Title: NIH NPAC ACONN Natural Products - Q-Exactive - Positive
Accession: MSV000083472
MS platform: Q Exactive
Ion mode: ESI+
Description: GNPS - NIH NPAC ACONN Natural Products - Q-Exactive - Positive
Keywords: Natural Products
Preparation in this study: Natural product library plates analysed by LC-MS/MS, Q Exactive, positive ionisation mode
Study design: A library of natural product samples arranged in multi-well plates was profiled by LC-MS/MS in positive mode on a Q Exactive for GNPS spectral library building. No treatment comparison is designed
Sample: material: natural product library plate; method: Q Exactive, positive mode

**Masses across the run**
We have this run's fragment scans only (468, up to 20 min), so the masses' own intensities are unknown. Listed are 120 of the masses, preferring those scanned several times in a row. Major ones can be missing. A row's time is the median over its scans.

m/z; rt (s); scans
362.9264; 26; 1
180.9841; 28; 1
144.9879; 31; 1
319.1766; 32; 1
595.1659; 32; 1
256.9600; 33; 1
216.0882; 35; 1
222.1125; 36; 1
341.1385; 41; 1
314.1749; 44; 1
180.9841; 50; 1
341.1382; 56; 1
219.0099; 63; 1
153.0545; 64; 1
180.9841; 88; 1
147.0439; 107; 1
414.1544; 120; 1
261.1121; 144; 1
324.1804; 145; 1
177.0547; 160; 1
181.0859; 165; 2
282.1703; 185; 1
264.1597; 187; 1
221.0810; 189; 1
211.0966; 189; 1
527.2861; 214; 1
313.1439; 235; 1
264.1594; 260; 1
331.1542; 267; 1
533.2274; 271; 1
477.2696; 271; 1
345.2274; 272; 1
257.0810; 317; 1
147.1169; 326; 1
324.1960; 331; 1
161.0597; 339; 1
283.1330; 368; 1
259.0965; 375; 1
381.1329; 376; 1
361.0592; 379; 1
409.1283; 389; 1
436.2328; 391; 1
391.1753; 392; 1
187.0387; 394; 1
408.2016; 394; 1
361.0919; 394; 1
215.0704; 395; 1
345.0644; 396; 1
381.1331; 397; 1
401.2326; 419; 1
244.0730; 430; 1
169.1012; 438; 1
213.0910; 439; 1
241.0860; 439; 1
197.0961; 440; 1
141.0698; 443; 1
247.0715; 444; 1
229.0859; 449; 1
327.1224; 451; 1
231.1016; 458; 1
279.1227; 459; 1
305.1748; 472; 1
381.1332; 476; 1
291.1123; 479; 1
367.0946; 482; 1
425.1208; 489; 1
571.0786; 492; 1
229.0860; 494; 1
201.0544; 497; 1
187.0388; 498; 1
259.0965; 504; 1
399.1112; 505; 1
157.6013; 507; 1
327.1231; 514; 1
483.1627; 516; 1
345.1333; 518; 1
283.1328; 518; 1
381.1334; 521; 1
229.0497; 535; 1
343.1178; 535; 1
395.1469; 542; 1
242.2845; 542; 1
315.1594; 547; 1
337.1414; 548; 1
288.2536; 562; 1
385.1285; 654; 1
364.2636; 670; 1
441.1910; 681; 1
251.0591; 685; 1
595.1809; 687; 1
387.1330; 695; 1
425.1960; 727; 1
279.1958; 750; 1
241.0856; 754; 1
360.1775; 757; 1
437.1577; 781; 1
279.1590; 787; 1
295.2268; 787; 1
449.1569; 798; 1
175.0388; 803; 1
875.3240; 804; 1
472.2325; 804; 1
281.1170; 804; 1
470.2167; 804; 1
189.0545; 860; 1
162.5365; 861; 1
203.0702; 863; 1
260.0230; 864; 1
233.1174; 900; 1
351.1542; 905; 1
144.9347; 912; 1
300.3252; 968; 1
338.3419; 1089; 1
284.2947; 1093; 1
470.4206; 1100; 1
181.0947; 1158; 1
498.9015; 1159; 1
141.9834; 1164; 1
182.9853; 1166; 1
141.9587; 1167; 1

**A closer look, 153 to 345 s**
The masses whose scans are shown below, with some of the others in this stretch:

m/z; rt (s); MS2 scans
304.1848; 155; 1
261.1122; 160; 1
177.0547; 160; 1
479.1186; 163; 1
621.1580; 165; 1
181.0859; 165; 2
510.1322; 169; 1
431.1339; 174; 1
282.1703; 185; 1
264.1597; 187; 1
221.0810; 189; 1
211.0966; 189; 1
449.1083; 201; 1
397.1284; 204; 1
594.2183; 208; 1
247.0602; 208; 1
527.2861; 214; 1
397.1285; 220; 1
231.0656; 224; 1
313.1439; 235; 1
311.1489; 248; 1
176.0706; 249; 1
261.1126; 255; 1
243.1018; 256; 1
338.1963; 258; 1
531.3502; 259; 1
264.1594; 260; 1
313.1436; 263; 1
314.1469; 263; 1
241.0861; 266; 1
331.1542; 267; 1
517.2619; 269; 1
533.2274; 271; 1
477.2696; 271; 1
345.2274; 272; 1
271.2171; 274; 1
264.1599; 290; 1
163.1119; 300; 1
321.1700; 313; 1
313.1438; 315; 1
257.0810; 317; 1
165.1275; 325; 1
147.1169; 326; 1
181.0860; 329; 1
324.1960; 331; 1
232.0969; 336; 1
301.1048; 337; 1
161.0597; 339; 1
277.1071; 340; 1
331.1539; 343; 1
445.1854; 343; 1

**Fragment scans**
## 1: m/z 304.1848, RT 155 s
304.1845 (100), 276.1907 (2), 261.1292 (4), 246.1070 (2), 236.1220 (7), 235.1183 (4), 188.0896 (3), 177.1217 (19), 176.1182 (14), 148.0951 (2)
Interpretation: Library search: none. Formula: undetermined. Precursor loses CO to 276.1907, C5H8 to 236.1220.

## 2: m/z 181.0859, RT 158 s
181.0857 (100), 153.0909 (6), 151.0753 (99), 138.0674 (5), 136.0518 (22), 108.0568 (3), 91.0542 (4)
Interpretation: Fragment formulas: 151.0753 C9H11O2+, 91.0542 C7H7+. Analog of (3,5-dimethoxyphenyl)methan-1-ol (COc1cc(CO)cc(OC)c1); mass difference +12.0000, +C. Ion C10H13O3+, neutral C10H12O3. The formula is firmer than the structure.

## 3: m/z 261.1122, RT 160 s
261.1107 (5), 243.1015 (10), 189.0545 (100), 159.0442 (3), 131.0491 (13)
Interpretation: Peaks explained: 243.1015 C15H15O3+, 189.0545 C11H9O3+, 131.0491 C9H7O+. Ion formula C15H17O4+; adduct and structure open.

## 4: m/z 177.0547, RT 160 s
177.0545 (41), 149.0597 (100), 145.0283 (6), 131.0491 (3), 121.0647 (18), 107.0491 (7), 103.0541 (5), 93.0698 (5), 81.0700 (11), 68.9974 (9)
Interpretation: Assigned product ions: 149.0597 C9H9O2+, 121.0647 C8H9O+. Ion formula C10H9O3+; adduct and structure open. Class: Benzofurans.

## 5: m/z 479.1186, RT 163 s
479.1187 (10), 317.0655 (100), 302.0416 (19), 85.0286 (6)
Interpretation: Fragments: 317.0655 C16H13O7+, 85.0286 C4H5O2+. Ion formula C22H23O12+; adduct and structure open. Class: Flavonoids.

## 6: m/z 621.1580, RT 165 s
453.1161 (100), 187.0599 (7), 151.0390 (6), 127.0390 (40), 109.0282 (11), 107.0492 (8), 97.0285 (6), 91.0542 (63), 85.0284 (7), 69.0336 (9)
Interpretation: Characteristic ions: 91.0542 benzyl/tropylium. C30H30O13, [M+Na]+: Jacaglabroside b or an isomer (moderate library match). O=C1C=CC(O)(CC(=O)OCC2OC(OC(=O)CC3(O)C=CC(=O)C=C3)C(OC(=O)Cc3ccccc3)C(O)C2O)C=C1

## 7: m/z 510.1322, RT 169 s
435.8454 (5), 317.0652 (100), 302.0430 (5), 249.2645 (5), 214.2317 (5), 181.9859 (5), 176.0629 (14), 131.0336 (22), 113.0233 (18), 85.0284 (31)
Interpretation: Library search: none. Formula: undetermined. Low-mass fragments fit 131.0336 C5H7O4+, 113.0233 C5H5O3+, 85.0284 C4H5O2+.

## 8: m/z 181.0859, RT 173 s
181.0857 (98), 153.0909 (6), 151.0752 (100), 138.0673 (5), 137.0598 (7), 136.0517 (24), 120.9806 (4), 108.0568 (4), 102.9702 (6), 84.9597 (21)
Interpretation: Peaks explained: 151.0752 C9H11O2+, 137.0598 C8H9O2+. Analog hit: (3,5-dimethoxyphenyl)methan-1-ol | COc1cc(CO)cc(OC)c1 | [M+H]+ | delta +12.0000 | +C. Formula C10H12O3, [M+H]+. The link is tentative.

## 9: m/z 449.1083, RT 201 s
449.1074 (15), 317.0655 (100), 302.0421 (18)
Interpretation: Ion formula C21H21O11+; adduct and structure open.

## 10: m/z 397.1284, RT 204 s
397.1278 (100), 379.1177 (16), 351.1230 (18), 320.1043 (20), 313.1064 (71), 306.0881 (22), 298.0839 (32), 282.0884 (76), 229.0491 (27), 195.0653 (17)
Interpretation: Assigned ions: 351.1230 C21H19O5+, 313.1064 C18H17O5+, 229.0491 C13H9O4+. Ion formula C22H21O7+; adduct and structure open. Class: Lignan lactones.

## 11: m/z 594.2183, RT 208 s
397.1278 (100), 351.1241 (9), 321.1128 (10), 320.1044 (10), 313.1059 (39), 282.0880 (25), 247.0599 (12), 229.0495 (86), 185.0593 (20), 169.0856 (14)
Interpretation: Fragment formulas: 397.1278 C22H21O7+, 229.0495 C13H9O4+. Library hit: Podophyllotoxin, glucoside; C28H32O13; [M+NH4]+; COc1cc(C2c3cc4c(cc3C(OC3OC(CO)C(O)C(O)C3O)C3COC(=O)C23)OCO4)cc(OC)c1OC. Isomers are not excluded.

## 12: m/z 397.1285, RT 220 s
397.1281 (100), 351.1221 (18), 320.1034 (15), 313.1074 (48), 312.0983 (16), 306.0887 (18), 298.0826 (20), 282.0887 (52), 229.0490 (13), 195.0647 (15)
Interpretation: Neutral losses: CH2O2 (formic acid (or H2O + CO)) to 351.1221. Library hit: Podophyllotoxin; C22H22O8; [M+H-H2O]+; O1CC2C(O)c3cc4c(cc3C(c3cc(OC)c(OC)c(OC)c3)C2C1=O)OCO4.

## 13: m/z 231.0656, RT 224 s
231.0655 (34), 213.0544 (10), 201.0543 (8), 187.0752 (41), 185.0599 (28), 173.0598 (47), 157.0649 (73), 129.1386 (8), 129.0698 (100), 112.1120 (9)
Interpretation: Peaks explained: 173.0598 C11H9O2+, 157.0649 C11H9O+, 129.0698 C10H9+. Ion formula C13H11O4+; adduct and structure open.
Chance of each structure:
  O=C1OCC2C1Cc1cc3c(cc1C2O)OCO3 as [M+H-H2O]+: 0.29
  O=C1OCC2Cc3cc4c(cc3C=C12)OCO4 as [M+H]+ (in silico): 0.05
  not listed: 0.66

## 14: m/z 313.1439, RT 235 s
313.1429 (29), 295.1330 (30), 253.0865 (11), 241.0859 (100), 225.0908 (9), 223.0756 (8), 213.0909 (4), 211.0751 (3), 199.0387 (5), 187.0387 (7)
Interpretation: Peaks explained: 295.1330 C19H19O3+, 253.0865 C16H13O3+, 241.0859 C15H13O3+, 225.0908 C15H13O2+. Ion formula C19H21O4+; adduct and structure open. Class: Coumarins and derivatives.

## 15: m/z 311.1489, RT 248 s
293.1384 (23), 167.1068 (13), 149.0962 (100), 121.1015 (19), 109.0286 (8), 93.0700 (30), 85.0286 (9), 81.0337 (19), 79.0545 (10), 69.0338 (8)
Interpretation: Ion formula C16H23O6+; adduct and structure open.
Chance of each structure for C16H26O8 [M+H-2H2O]+:
  CC(C)(O)C1CC=C(C(=O)OCC(O)C(O)C(O)C(O)C=O)CC1: 0.09
  Eucalmaidin a, CC(C)(O)C1CC=C(C(=O)OCC2OC(O)C(O)C(O)C2O)CC1: 0.05
  not listed: 0.86

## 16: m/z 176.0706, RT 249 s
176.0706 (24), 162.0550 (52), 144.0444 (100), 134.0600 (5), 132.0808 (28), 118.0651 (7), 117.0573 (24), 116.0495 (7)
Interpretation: Fragments: 162.0550 C9H8NO2+, 144.0444 C9H6NO+. Likely formula C10H9NO2 ([M+H]+, ion C10H10NO2+). Class: Indoles and derivatives.

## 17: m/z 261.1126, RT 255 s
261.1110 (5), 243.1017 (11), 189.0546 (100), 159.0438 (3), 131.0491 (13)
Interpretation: Assigned ions: 243.1017 C15H15O3+, 189.0546 C11H9O3+, 131.0491 C9H7O+. Ion formula C15H17O4+; adduct and structure open. Class: Coumarins and derivatives.

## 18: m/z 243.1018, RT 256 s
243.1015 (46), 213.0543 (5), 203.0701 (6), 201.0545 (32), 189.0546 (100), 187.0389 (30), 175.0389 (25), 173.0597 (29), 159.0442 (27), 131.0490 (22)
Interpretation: Assigned product ions: 201.0545 C12H9O3+, 189.0546 C11H9O3+, 187.0389 C11H7O3+, 173.0597 C11H9O2+. Ion formula C15H15O3+; adduct and structure open. Class: Coumarins and derivatives.

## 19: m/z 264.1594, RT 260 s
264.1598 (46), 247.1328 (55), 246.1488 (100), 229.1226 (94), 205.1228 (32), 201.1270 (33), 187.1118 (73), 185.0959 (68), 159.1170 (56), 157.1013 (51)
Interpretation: Peaks explained: 246.1488 C15H20NO2+, 229.1226 C15H17O2+, 187.1118 C13H15O+, 185.0959 C13H13O+. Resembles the [M+H]+ spectrum of Cycloheximide (CC1CC(C)C(=O)C(C(O)CC2CC(=O)NC(=O)C2)C1, m/z 282.1700); the precursor differs by -H2O. Ion formula C15H22NO3+. The formula is firmer than the structure.

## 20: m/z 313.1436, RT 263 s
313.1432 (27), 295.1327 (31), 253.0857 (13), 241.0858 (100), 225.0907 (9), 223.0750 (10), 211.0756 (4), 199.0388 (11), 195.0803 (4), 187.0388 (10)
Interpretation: Peaks explained: 295.1327 C19H19O3+, 253.0857 C16H13O3+, 241.0858 C15H13O3+, 223.0750 C15H11O2+, 199.0388 C12H7O3+, 187.0388 C11H7O3+. Ion formula C19H21O4+; adduct and structure open. Class: Coumarins and derivatives.

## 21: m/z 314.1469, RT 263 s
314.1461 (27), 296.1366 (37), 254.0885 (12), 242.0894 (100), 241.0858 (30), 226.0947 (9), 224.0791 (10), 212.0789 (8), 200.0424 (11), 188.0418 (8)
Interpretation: Ion formula C19H21O4+; adduct and structure open. What was isolated is the M+1 isotope of that ion.

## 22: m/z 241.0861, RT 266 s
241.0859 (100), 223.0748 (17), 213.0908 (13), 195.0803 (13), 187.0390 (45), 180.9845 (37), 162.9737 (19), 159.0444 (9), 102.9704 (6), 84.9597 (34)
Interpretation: Assigned product ions: 223.0748 C15H11O2+, 213.0908 C14H13O2+, 187.0390 C11H7O3+. Ion formula C15H13O3+; adduct and structure open.

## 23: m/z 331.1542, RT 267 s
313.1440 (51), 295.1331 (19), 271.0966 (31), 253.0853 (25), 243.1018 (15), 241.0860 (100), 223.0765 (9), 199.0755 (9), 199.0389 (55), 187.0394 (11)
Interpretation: Assigned ions: 313.1440 C19H21O4+, 295.1331 C19H19O3+, 271.0966 C16H15O4+, 253.0853 C16H13O3+, 241.0860 C15H13O3+, 199.0389 C12H7O3+. Ion formula C19H23O5+; adduct and structure open. Class: Coumarins and derivatives.

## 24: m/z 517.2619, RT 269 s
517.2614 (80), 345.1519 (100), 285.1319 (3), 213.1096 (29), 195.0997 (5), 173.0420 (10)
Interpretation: Fragments: 345.1519 C14H26NaO8+, 213.1096 C9H18NaO4+, 195.0997 C9H16NaO3+, 173.0420 C5H10NaO5+. Likely formula C23H42O11 ([M+Na]+, ion C23H42NaO11+).
Chance of each structure for C23H42O11 [M+Na]+:
  CCC(C)C(CC(O)CC(=O)O)OC(=O)CC(O)CC(OC1OC(CO)C(O)C1O)C(C)CC: 0.11
  not listed: 0.89

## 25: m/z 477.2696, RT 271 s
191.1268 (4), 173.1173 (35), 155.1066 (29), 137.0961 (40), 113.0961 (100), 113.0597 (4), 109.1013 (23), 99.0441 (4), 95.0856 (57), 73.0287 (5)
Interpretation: Assigned ions: 137.0961 C9H13O+, 113.0961 C7H13O+, 95.0856 C7H11+. Ion formula C23H41O10+; adduct and structure open.

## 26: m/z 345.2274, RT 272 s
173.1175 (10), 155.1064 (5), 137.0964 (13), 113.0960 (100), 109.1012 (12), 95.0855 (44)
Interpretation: Fragments: 173.1175 C9H17O3+, 155.1064 C9H15O2+, 137.0964 C9H13O+, 113.0960 C7H13O+, 109.1012 C8H13+, 95.0855 C7H11+. Ion formula C18H33O6+; adduct and structure open.

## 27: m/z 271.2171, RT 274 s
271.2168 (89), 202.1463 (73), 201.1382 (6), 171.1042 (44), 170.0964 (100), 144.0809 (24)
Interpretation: Fragment formulas: 201.1382 C13H17N2+, 170.0964 C12H12N+, 144.0809 C10H10N+. Ion formula C18H27N2+; adduct and structure open. Class: Indoles and derivatives.
Chance of each structure for C18H26N2 [M+H]+:
  CC(C)=CCC12CCN(C)C1N(C)c1c(C)cccc12 (in silico): 0.07
  CC(C)=CCC12CCN(C)C1N(C)c1cc(C)ccc12 (in silico): 0.03
  not listed: 0.90

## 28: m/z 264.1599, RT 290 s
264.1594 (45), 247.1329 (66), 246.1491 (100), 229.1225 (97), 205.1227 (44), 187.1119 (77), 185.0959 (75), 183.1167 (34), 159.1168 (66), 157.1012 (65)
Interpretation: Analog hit: 2-[2-(3,5-dimethyl-2-oxocyclohexyl)-6-oxooxan-4-yl]acetamide | CC1CC(C)C(=O)C(C2CC(CC(N)=O)CC(=O)O2)C1 | [M+H]+ | delta -18.0106 | -H2O. That gives C15H22NO3+. The link is tentative.

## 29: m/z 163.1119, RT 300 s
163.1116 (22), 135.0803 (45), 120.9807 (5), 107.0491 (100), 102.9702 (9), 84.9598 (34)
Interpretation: Fragment formulas: 135.0803 C9H11O+, 107.0491 C7H7O+. Ion formula C11H15O+; adduct and structure open.

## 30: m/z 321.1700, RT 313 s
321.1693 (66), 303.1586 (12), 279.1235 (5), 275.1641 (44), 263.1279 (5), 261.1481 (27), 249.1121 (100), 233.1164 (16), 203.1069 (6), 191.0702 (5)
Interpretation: Assigned product ions: 275.1641 C17H23O3+, 261.1481 C16H21O3+, 249.1121 C14H17O4+, 233.1164 C14H17O3+. Ion formula C18H25O5+; adduct and structure open.

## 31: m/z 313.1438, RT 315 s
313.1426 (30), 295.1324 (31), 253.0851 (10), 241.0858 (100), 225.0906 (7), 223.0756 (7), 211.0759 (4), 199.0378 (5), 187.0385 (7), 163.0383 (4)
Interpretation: Assigned product ions: 295.1324 C19H19O3+, 253.0851 C16H13O3+, 241.0858 C15H13O3+, 225.0906 C15H13O2+. Ion formula C19H21O4+; adduct and structure open. Class: Coumarins and derivatives.

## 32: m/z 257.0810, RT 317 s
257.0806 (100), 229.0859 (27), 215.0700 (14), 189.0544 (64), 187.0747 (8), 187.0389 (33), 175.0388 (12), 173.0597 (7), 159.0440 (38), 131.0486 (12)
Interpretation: Assigned ions: 189.0544 C11H9O3+, 187.0389 C11H7O3+, 159.0440 C10H7O2+. Ion formula C15H13O4+; adduct and structure open. Class: Coumarins and derivatives.

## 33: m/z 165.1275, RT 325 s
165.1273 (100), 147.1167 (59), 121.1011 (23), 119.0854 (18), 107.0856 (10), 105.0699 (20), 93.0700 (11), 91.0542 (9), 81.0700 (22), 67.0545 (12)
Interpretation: Assigned product ions: 147.1167 C11H15+, 121.1011 C9H13+, 119.0854 C9H11+, 105.0699 C8H9+, 81.0700 C6H9+, 67.0545 C5H7+. Ion formula C11H17O+; adduct and structure open.

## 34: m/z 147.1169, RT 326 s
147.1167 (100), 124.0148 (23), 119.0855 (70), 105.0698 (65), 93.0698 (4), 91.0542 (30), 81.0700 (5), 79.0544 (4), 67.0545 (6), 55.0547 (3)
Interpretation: Assigned product ions: 119.0855 C9H11+, 105.0698 C8H9+, 91.0542 C7H7+, 67.0545 C5H7+. Ion formula C11H15+; adduct and structure open.

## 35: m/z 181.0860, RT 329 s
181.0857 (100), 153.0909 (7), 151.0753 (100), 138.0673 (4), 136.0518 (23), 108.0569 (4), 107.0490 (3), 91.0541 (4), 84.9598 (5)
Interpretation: Fragment formulas: 151.0753 C9H11O2+, 91.0541 C7H7+. Level 3: related to the [M+H]+ ion of (3,5-dimethoxyphenyl)methan-1-ol, COc1cc(CO)cc(OC)c1, with +C (+12.0000 Da). Formula C10H12O3, [M+H]+. The formula is firmer than the structure.

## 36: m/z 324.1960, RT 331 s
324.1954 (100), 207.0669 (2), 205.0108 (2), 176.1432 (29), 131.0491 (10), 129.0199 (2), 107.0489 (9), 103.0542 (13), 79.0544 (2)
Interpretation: Best ion formula, uncertain: C21H26NO2+. Another ion of the same compound would help confirm this.

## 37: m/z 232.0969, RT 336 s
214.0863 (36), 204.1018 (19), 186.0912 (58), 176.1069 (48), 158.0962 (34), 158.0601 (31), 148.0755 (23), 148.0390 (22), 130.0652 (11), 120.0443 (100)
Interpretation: Peaks explained: 214.0863 C13H12NO2+, 186.0912 C12H12NO+, 176.1069 C11H14NO+, 120.0443 C7H6NO+. Ion formula C13H14NO3+; adduct and structure open.
Chance of each structure for C13H13NO3 [M+H]+:
  O=C(O)C1Nc2c(O)cccc2C2C=CCC12: 0.07
  3,4,5,6-tetrahydro-1H-1-benzazecine-2,7,8-trione, O=C1CCCCC(=O)C(=O)c2ccccc2N1: 0.03
  not listed: 0.90

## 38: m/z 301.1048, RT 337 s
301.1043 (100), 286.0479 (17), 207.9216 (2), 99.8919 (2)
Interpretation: Best ion formula, uncertain: C15H18NaO5+. Another ion of the same compound would help confirm this.

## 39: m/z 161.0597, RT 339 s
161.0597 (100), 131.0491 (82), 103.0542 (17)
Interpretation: Fragments: 131.0491 C9H7O+, 103.0542 C8H7+. Ion formula C10H9O2+; adduct and structure open.

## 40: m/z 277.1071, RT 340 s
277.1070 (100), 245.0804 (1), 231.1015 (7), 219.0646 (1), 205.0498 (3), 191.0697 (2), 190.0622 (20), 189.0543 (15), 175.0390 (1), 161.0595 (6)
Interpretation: Assigned product ions: 231.1015 C14H15O3+, 189.0543 C11H9O3+. Likely formula C15H16O5 ([M+H]+, ion C15H17O5+). Class: Coumarins and derivatives.
Chance of each structure for C15H16O5 [M+H]+:
  COc1cc2oc(=O)ccc2cc1CC(=O)C(C)(C)O (in silico): 0.14
  C=C(C)C(Cc1cc2ccc(=O)oc2cc1OC)OO: 0.04
  not listed: 0.82

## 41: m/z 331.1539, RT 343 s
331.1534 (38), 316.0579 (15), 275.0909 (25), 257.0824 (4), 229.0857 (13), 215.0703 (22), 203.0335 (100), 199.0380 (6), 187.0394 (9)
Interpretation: Fragment formulas: 275.0909 C15H15O5+, 203.0335 C11H7O4+. Ion formula C19H23O5+; adduct and structure open. Class: Coumarins and derivatives.

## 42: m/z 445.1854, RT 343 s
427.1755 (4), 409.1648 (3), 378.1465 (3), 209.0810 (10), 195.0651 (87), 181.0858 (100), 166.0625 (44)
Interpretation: Fragments: 195.0651 C10H11O4+, 181.0858 C10H13O3+. Ion formula C24H29O8+; adduct and structure open.

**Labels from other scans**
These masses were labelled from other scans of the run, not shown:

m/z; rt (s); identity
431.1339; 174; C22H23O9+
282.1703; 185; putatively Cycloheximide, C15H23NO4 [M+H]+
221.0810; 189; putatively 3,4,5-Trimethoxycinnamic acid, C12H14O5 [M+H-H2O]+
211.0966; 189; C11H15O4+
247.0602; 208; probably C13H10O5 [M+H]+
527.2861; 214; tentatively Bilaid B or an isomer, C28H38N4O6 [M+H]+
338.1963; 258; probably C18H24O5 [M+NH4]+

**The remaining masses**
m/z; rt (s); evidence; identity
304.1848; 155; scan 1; no label
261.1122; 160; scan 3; C15H17O4+
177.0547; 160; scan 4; C10H9O3+
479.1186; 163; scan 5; C22H23O12+
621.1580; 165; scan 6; tentatively Jacaglabroside b or an isomer, C30H30O13 [M+Na]+
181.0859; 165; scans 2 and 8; probably C10H12O3 [M+H]+
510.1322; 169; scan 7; no label
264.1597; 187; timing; probably [M+H-H2O]+ of the molecule that gives 282.1703 (putatively Cycloheximide)
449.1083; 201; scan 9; C21H21O11+
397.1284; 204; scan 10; C22H21O7+
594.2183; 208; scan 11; putatively Podophyllotoxin, glucoside or an isomer, C28H32O13 [M+NH4]+
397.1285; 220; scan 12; putatively Podophyllotoxin, C22H22O8 [M+H-H2O]+
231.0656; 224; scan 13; C13H11O4+
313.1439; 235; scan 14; C19H21O4+
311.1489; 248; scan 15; C16H23O6+
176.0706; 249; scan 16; probably C10H9NO2 [M+H]+
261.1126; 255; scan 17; C15H17O4+
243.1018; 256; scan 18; C15H15O3+
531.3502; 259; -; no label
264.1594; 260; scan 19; C15H22NO3+
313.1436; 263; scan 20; C19H21O4+
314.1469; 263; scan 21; perhaps an isotope peak of C19H21O4+
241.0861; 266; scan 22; probably C15H13O3+
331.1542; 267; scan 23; C19H23O5+
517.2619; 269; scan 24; probably C23H42O11 [M+Na]+
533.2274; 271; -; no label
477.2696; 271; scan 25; C23H41O10+
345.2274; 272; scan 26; C18H33O6+
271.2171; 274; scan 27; C18H27N2+
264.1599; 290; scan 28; C15H22NO3+
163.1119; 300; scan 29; C11H15O+
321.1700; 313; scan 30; C18H25O5+
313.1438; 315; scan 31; C19H21O4+
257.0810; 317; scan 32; C15H13O4+
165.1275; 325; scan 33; C11H17O+
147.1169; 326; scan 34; C11H15+
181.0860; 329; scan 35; probably C10H12O3 [M+H]+
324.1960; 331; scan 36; tentatively C21H26NO2+
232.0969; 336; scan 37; C13H14NO3+
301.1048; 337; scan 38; tentatively C15H18NaO5+
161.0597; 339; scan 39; C10H9O2+
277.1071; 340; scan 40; probably C15H16O5 [M+H]+
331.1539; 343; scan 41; C19H23O5+
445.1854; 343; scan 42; C24H29O8+

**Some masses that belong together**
- At 185 s, 2 masses probably come from one molecule, putatively Cycloheximide (C15H23NO4): 282.1703 [M+H]+ and 264.1597 [M+H-H2O]+.